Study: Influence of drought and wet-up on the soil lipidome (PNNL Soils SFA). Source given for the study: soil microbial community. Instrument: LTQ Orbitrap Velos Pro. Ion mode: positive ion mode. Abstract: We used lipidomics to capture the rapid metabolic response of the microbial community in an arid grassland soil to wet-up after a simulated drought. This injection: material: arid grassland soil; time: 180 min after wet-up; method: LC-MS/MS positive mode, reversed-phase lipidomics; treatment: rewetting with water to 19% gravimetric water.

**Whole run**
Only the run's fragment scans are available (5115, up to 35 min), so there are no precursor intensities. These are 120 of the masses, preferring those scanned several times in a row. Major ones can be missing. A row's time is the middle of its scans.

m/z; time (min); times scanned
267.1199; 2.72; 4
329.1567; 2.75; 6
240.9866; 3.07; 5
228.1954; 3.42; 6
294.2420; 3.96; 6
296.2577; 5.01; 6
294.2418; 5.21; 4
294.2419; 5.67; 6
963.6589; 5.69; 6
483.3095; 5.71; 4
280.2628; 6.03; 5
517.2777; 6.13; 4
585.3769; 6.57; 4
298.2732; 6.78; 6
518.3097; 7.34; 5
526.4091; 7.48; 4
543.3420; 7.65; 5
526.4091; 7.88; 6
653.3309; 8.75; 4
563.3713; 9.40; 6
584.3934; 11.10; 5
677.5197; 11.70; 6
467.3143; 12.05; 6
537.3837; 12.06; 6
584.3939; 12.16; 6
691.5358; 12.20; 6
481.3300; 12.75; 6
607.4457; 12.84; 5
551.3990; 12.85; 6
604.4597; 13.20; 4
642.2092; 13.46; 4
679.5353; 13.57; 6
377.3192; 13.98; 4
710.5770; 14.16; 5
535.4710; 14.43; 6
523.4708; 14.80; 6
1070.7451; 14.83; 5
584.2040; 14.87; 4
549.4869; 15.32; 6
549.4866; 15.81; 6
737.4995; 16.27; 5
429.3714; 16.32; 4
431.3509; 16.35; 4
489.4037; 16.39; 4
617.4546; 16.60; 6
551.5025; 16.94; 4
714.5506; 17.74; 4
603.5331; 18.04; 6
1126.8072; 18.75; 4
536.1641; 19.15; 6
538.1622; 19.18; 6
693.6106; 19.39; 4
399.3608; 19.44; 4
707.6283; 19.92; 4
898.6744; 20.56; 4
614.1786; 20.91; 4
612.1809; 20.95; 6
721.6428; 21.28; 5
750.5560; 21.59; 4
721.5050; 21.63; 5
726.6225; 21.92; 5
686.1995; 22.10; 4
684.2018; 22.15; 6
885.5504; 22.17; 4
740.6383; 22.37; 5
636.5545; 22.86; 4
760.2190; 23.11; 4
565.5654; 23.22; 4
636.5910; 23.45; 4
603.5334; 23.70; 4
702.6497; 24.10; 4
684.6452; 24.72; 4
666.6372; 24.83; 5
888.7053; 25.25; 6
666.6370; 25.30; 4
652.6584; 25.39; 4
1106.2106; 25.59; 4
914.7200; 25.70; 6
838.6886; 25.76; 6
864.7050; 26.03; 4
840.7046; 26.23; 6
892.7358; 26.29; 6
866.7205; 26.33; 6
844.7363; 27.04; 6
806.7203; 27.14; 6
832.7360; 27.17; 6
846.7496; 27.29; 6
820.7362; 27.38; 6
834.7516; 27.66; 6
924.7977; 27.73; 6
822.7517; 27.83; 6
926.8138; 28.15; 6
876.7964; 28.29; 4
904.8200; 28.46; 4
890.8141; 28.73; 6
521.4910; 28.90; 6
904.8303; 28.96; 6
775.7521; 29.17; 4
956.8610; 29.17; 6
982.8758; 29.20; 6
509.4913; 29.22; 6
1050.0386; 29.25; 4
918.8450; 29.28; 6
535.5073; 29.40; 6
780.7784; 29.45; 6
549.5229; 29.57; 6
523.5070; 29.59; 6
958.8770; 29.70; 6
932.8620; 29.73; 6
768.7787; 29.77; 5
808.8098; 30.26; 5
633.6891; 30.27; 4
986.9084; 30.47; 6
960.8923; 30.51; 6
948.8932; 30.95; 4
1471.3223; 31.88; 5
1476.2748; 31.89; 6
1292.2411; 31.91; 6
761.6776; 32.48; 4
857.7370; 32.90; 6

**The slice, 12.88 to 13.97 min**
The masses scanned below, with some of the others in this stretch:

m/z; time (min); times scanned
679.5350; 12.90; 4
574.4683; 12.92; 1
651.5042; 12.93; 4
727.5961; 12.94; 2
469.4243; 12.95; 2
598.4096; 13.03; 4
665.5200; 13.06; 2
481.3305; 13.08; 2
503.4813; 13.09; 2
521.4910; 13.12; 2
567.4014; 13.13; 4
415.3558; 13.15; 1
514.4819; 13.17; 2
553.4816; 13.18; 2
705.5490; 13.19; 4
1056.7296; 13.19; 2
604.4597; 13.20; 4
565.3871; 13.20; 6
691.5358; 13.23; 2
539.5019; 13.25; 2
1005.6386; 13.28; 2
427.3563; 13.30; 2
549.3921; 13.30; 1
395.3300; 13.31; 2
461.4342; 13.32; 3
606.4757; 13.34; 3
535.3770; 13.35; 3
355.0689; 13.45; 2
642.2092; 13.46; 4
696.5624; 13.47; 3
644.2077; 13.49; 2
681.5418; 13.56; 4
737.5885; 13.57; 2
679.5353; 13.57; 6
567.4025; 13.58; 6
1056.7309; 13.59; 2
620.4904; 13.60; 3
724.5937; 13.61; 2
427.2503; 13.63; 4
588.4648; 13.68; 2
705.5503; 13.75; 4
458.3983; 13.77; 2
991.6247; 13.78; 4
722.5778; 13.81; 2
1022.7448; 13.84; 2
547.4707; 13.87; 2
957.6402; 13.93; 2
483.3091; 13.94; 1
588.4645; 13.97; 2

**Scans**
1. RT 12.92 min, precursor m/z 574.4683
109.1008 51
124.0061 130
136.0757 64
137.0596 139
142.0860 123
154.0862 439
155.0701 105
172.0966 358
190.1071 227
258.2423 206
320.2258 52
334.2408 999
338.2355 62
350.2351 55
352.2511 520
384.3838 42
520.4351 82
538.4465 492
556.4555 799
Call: Ion formula probably C32H64NO7+.
Annotated peaks: m/z 556.4555 C32H62NO6+ (H2O lost); m/z 538.4465 C32H60NO5+ (2 H2O lost); m/z 520.4351 C32H58NO4+ (3 H2O lost); m/z 384.3838 C24H50NO2+ (C8H14O5 lost); m/z 258.2423 C15H32NO2+; m/z 190.1071 C8H16NO4+; m/z 172.0966 C8H14NO3+; m/z 155.0701 C8H11O3+; m/z 154.0862 C8H12NO2+; m/z 142.0860 C7H12NO2+; m/z 137.0596 C8H9O2+; m/z 136.0757 C8H10NO+; m/z 109.1008 C8H13+

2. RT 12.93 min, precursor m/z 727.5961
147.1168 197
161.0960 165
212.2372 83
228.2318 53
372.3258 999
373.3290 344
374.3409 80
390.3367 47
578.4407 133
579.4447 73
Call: Candidate ion formulas, none certain: C45H79N2O5+, score 0.20. By mass alone: 147.1168 C11H15+.

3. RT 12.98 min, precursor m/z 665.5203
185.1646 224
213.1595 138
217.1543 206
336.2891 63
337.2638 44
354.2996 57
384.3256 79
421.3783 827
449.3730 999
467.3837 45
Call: Ion formula probably C37H69N4O6+.
Annotated peaks: m/z 467.3837 C27H51N2O4+ (C10H18N2O2 lost); m/z 449.3730 C27H49N2O3+; m/z 421.3783 C26H49N2O2+; m/z 384.3256 C26H42NO+; m/z 354.2996 C21H40NO3+; m/z 337.2638 C23H33N2+; m/z 336.2891 C21H38NO2+; m/z 217.1543 C10H21N2O3+; m/z 213.1595 C11H21N2O2+; m/z 185.1646 C10H21N2O+

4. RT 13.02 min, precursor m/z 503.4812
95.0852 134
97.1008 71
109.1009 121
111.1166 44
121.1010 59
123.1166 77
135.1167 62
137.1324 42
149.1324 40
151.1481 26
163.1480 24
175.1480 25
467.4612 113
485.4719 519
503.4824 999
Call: The ion is C34H63O2+. Class: Fatty Acyls.
Annotated peaks: m/z 503.4824 C34H63O2+ (precursor); m/z 485.4719 C34H61O+ (H2O lost); m/z 467.4612 C34H59+ (2 H2O lost); m/z 175.1480 C13H19+; m/z 163.1480 C12H19+; m/z 151.1481 C11H19+; m/z 149.1324 C11H17+; m/z 137.1324 C10H17+; m/z 135.1167 C10H15+; m/z 123.1166 C9H15+; m/z 121.1010 C9H13+; m/z 111.1166 C8H15+; m/z 109.1009 C8H13+; m/z 97.1008 C7H13+; m/z 95.0852 C7H11+

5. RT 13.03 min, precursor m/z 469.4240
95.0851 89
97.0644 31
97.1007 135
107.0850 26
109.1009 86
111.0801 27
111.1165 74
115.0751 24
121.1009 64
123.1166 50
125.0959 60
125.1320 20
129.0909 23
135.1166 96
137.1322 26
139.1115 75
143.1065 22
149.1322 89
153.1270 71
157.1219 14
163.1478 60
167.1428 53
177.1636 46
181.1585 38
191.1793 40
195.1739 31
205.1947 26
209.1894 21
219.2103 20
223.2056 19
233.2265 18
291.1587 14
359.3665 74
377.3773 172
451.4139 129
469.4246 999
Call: A weak lead: MG 26:1, C29H56O4, [M+H]+.
Annotated peaks: m/z 469.4246 C29H57O4+ (precursor); m/z 451.4139 C29H55O3+ (H2O lost); m/z 377.3773 C26H49O+ (C3H8O3 lost); m/z 359.3665 C26H47+; m/z 233.2265 C17H29+; m/z 223.2056 C15H27O+; m/z 219.2103 C16H27+; m/z 209.1894 C14H25O+; m/z 205.1947 C15H25+; m/z 195.1739 C13H23O+; m/z 191.1793 C14H23+; m/z 181.1585 C12H21O+; m/z 177.1636 C13H21+; m/z 167.1428 C11H19O+; m/z 163.1478 C12H19+; m/z 157.1219 C9H17O2+; m/z 153.1270 C10H17O+; m/z 149.1322 C11H17+; m/z 143.1065 C8H15O2+; m/z 139.1115 C9H15O+; m/z 137.1322 C10H17+; m/z 135.1166 C10H15+; m/z 129.0909 C7H13O2+; m/z 125.1320 C9H17+; m/z 125.0959 C8H13O+; m/z 123.1166 C9H15+; m/z 121.1009 C9H13+; m/z 115.0751 C6H11O2+; m/z 111.1165 C8H15+; m/z 111.0801 C7H11O+; m/z 109.1009 C8H13+; m/z 107.0850 C8H11+; m/z 97.1007 C7H13+; m/z 97.0644 C6H9O+; m/z 95.0851 C7H11+

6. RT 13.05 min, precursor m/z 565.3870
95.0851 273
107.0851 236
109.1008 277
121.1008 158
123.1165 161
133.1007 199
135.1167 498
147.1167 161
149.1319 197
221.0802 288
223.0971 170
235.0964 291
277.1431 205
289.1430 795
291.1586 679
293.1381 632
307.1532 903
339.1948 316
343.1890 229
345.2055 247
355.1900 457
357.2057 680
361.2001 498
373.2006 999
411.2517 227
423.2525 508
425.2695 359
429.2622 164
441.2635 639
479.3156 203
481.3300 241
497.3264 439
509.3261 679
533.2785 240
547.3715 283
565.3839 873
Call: Ion C36H53O5+, likely [M+H]+ of C36H52O5; structure open. Class: Prenol lipids.
Candidates for C36H52O5 [M+H]+, with the chance of each: CCC(C)C(=O)C12C(=O)C3=C(OC(C)(C)C4OC34)C(CC=C(C)C)(CC(CC=C(C)C)C1(C)CCC=C(C)C)C2=O (in silico): 0.10; CCC(C)C(=O)C12C(=O)C3(CC=C(C)CCC=C(C)C)CC(C(C4OC4(C)C)C(CC=C(C)C)(C3=O)C1=O)C2(C)C: 0.04; none of these: 0.86
Annotated peaks: m/z 565.3839 C36H53O5+ (precursor); m/z 509.3261 C32H45O5+ (C4H8 lost); m/z 497.3264 C31H45O5+ (C5H8 lost); m/z 481.3300 C31H45O4+ (C5H8O lost); m/z 479.3156 C31H43O4+ (C5H10O lost); m/z 441.2635 C27H37O5+ (C9H16 lost); m/z 429.2622 C26H37O5+ (C10H16 lost); m/z 423.2525 C27H35O4+ (C9H18O lost); m/z 411.2517 C26H35O4+ (C10H18O lost); m/z 373.2006 C22H29O5+ (C14H24 lost); m/z 361.2001 C21H29O5+; m/z 357.2057 C22H29O4+; m/z 355.1900 C22H27O4+; m/z 345.2055 C21H29O4+; m/z 343.1890 C21H27O4+; m/z 339.1948 C22H27O3+; m/z 307.1532 C17H23O5+; m/z 293.1381 C16H21O5+; m/z 291.1586 C17H23O4+; m/z 289.1430 C17H21O4+; m/z 277.1431 C16H21O4+; m/z 235.0964 C13H15O4+; m/z 221.0802 C12H13O4+; m/z 149.1319 C11H17+; m/z 147.1167 C11H15+; m/z 135.1167 C10H15+; m/z 133.1007 C10H13+; m/z 123.1165 C9H15+; m/z 121.1008 C9H13+; m/z 109.1008 C8H13+; m/z 107.0851 C8H11+; m/z 95.0851 C7H11+

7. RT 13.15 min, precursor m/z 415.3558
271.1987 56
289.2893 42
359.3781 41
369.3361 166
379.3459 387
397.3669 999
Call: Ion formula probably C28H47O2+. A better scan would help confirm this. Much of the strong signal is not assigned to this ion.

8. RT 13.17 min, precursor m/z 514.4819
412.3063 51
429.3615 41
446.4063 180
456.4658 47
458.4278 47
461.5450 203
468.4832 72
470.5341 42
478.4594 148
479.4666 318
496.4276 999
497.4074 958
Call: Ion formula probably C31H64NO4+. Much of the strong signal is not assigned to this ion.

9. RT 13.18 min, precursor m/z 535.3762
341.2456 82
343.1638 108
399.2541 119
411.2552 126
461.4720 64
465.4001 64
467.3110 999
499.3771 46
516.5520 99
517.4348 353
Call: Ion formula probably C35H51O4+. A better scan would help confirm this.

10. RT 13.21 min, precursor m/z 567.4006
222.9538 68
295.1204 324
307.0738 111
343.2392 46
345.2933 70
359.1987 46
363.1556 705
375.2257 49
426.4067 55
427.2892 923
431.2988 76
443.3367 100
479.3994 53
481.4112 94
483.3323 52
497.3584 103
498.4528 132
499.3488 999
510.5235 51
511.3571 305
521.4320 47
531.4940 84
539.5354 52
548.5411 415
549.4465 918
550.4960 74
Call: The ion is C36H55O5+. A better scan would help confirm this. Much of the strong signal is not assigned to this ion.

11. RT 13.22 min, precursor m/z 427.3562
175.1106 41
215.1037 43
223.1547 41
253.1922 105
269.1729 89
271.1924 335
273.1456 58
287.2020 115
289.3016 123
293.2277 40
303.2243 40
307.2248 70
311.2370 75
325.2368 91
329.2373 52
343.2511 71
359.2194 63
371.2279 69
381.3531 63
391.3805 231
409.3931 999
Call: The ion is C29H47O2+. A better scan would help confirm this. Much of the strong signal is not assigned to this ion.

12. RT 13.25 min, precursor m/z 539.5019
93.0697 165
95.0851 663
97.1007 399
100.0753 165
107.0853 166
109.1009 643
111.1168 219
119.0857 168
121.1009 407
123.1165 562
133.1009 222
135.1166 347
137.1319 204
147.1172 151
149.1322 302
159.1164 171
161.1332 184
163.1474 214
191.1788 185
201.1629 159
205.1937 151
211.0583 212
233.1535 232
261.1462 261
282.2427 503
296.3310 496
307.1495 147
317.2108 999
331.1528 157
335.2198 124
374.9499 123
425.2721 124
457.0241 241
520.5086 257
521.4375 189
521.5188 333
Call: Ion formula probably C34H67O4+. This ion alone may not settle the call.
Annotated peaks: m/z 205.1937 C15H25+; m/z 201.1629 C15H21+; m/z 191.1788 C14H23+; m/z 163.1474 C12H19+; m/z 159.1164 C12H15+; m/z 149.1322 C11H17+; m/z 147.1172 C11H15+; m/z 137.1319 C10H17+; m/z 135.1166 C10H15+; m/z 133.1009 C10H13+; m/z 123.1165 C9H15+; m/z 121.1009 C9H13+; m/z 119.0857 C9H11+; m/z 111.1168 C8H15+; m/z 109.1009 C8H13+; m/z 107.0853 C8H11+; m/z 97.1007 C7H13+; m/z 95.0851 C7H11+; m/z 93.0697 C7H9+

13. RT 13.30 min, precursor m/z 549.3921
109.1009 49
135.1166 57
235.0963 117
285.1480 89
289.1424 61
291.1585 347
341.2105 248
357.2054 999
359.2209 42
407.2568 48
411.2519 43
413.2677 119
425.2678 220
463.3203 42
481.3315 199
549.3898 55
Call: Ion formula probably C36H53O4+. Class: Prenol lipids.
Annotated peaks: m/z 549.3898 C36H53O4+ (precursor); m/z 481.3315 C31H45O4+ (C5H8 lost); m/z 463.3203 C31H43O3+ (C5H10O lost); m/z 425.2678 C27H37O4+ (C9H16 lost); m/z 413.2677 C26H37O4+ (C10H16 lost); m/z 411.2519 C26H35O4+ (C10H18 lost); m/z 407.2568 C27H35O3+ (C9H18O lost); m/z 359.2209 C22H31O4+ (C14H22 lost); m/z 357.2054 C22H29O4+ (C14H24 lost); m/z 341.2105 C22H29O3+; m/z 291.1585 C17H23O4+; m/z 289.1424 C17H21O4+; m/z 285.1480 C18H21O3+; m/z 235.0963 C13H15O4+; m/z 135.1166 C10H15+; m/z 109.1009 C8H13+

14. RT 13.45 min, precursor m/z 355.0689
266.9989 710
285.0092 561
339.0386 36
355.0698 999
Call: Reads as siloxane background ion.

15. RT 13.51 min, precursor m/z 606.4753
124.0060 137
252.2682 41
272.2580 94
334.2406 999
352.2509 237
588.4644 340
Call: Ion C33H68NO6S+, likely [M+H]+ of C33H67NO6S; structure open.
Candidates for C33H67NO6S [M+H]+, with the chance of each: CC(C)CCCCCCCCCCCC(O)C(=O)NC(CS(=O)(=O)O)C(O)CCCCCCCCCCCC(C)C (in silico): 0.07; CCCCCCCCCCCCCCC(O)C(=O)NC(CS(=O)(=O)O)C(O)CCCCCCCCCCCCCC: 0.04; none of these: 0.89
Annotated peaks: m/z 588.4644 C33H66NO5S+ (H2O lost); m/z 352.2509 C17H38NO4S+; m/z 334.2406 C17H36NO3S+; m/z 272.2580 C16H34NO2+; m/z 252.2682 C17H34N+; m/z 124.0060 C2H6NO3S+

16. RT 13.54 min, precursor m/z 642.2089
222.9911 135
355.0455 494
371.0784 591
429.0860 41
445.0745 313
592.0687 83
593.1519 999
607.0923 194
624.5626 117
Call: Reads as siloxane background ion. A better scan would help confirm this.

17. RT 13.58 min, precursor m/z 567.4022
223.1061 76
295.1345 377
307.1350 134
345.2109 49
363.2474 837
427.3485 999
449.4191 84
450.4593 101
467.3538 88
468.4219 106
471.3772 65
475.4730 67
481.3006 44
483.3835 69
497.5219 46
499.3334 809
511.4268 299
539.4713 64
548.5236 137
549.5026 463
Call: The ion is C36H55O5+. A better scan would help confirm this. Much of the strong signal is not assigned to this ion.

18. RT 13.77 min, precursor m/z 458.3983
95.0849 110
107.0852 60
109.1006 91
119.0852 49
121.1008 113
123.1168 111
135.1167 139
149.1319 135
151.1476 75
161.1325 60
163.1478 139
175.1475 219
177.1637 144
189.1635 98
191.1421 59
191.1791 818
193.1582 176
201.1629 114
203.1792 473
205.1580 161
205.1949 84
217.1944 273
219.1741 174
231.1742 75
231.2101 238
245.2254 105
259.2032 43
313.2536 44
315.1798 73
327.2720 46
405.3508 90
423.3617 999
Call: Ion C30H52NO2+, likely [M+NH4]+ of C30H48O2; structure open.
Annotated peaks: m/z 423.3617 C30H47O+ (H2O + NH3 lost); m/z 405.3508 C30H45+ (2 H2O + NH3 lost); m/z 245.2254 C18H29+; m/z 231.2101 C17H27+; m/z 231.1742 C16H23O+; m/z 219.1741 C15H23O+; m/z 217.1944 C16H25+; m/z 205.1949 C15H25+; m/z 205.1580 C14H21O+; m/z 203.1792 C15H23+; m/z 201.1629 C15H21+; m/z 193.1582 C13H21O+; m/z 191.1791 C14H23+; m/z 191.1421 C13H19O+; m/z 189.1635 C14H21+; m/z 177.1637 C13H21+; m/z 175.1475 C13H19+; m/z 163.1478 C12H19+; m/z 161.1325 C12H17+; m/z 151.1476 C11H19+; m/z 149.1319 C11H17+; m/z 135.1167 C10H15+; m/z 123.1168 C9H15+; m/z 121.1008 C9H13+; m/z 119.0852 C9H11+; m/z 109.1006 C8H13+; m/z 107.0852 C8H11+; m/z 95.0849 C7H11+

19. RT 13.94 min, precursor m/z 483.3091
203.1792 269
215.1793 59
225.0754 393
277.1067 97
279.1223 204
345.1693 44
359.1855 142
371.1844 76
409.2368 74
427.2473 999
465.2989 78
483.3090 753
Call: Ion formula probably C30H43O5+. May be an in-source fragment.
Annotated peaks: m/z 483.3090 C30H43O5+ (precursor); m/z 465.2989 C30H41O4+ (H2O lost); m/z 427.2473 C26H35O5+ (C4H8 lost); m/z 409.2368 C26H33O4+ (C4H10O lost); m/z 371.1844 C22H27O5+ (C8H16 lost); m/z 359.1855 C21H27O5+ (C9H16 lost); m/z 345.1693 C20H25O5+ (C10H18 lost); m/z 279.1223 C15H19O5+; m/z 277.1067 C15H17O5+; m/z 225.0754 C11H13O5+; m/z 215.1793 C16H23+; m/z 203.1792 C15H23+

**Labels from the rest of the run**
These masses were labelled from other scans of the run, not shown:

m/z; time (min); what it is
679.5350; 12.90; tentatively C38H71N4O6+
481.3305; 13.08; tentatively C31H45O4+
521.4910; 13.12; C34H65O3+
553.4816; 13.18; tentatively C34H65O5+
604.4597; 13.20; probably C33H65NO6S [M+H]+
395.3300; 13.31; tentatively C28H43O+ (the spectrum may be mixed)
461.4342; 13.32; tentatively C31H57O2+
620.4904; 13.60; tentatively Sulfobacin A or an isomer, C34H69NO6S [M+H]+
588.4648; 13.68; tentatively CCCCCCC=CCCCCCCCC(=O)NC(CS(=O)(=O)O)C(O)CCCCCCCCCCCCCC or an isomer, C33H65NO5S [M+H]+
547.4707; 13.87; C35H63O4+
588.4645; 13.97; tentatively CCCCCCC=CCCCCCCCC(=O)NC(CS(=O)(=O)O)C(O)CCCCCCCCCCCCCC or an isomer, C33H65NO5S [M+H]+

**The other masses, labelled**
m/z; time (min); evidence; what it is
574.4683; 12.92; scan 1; tentatively C32H64NO7+
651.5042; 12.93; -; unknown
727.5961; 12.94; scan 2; unknown
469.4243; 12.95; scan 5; tentatively MG 26:1, C29H56O4 [M+H]+
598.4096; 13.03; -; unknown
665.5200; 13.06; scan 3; tentatively C37H69N4O6+
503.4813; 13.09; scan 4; C34H63O2+
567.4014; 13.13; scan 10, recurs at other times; probably C36H55O5+ (the spectrum may be mixed) (perhaps background, or a peak's tail)
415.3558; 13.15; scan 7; tentatively C28H47O2+ (the spectrum may be mixed)
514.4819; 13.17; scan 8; tentatively C31H64NO4+ (the spectrum may be mixed)
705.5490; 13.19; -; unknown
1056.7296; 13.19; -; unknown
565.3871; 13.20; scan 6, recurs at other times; probably C36H52O5 [M+H]+ (perhaps background, or a peak's tail)
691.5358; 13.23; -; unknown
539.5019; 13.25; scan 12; tentatively C34H67O4+
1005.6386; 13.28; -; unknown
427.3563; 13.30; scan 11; probably C29H47O2+ (the spectrum may be mixed)
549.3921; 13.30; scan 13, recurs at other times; tentatively C36H53O4+ (perhaps background, or a peak's tail)
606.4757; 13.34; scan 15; probably C33H67NO6S [M+H]+
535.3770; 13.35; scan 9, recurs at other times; tentatively C35H51O4+ (perhaps background, or a peak's tail)
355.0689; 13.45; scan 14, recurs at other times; probably a siloxane background ion (perhaps background, or a peak's tail)
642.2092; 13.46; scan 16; probably a siloxane background ion
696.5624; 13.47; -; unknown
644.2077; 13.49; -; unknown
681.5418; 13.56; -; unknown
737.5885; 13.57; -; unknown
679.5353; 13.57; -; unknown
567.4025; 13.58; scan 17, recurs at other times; probably C36H55O5+ (the spectrum may be mixed) (perhaps background, or a peak's tail)
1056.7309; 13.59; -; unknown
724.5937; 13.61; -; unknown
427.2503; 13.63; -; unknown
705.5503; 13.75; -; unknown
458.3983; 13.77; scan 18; probably C30H48O2 [M+NH4]+
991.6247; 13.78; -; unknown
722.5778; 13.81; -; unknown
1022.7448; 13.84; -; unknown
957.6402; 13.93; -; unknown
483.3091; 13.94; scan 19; tentatively C30H43O5+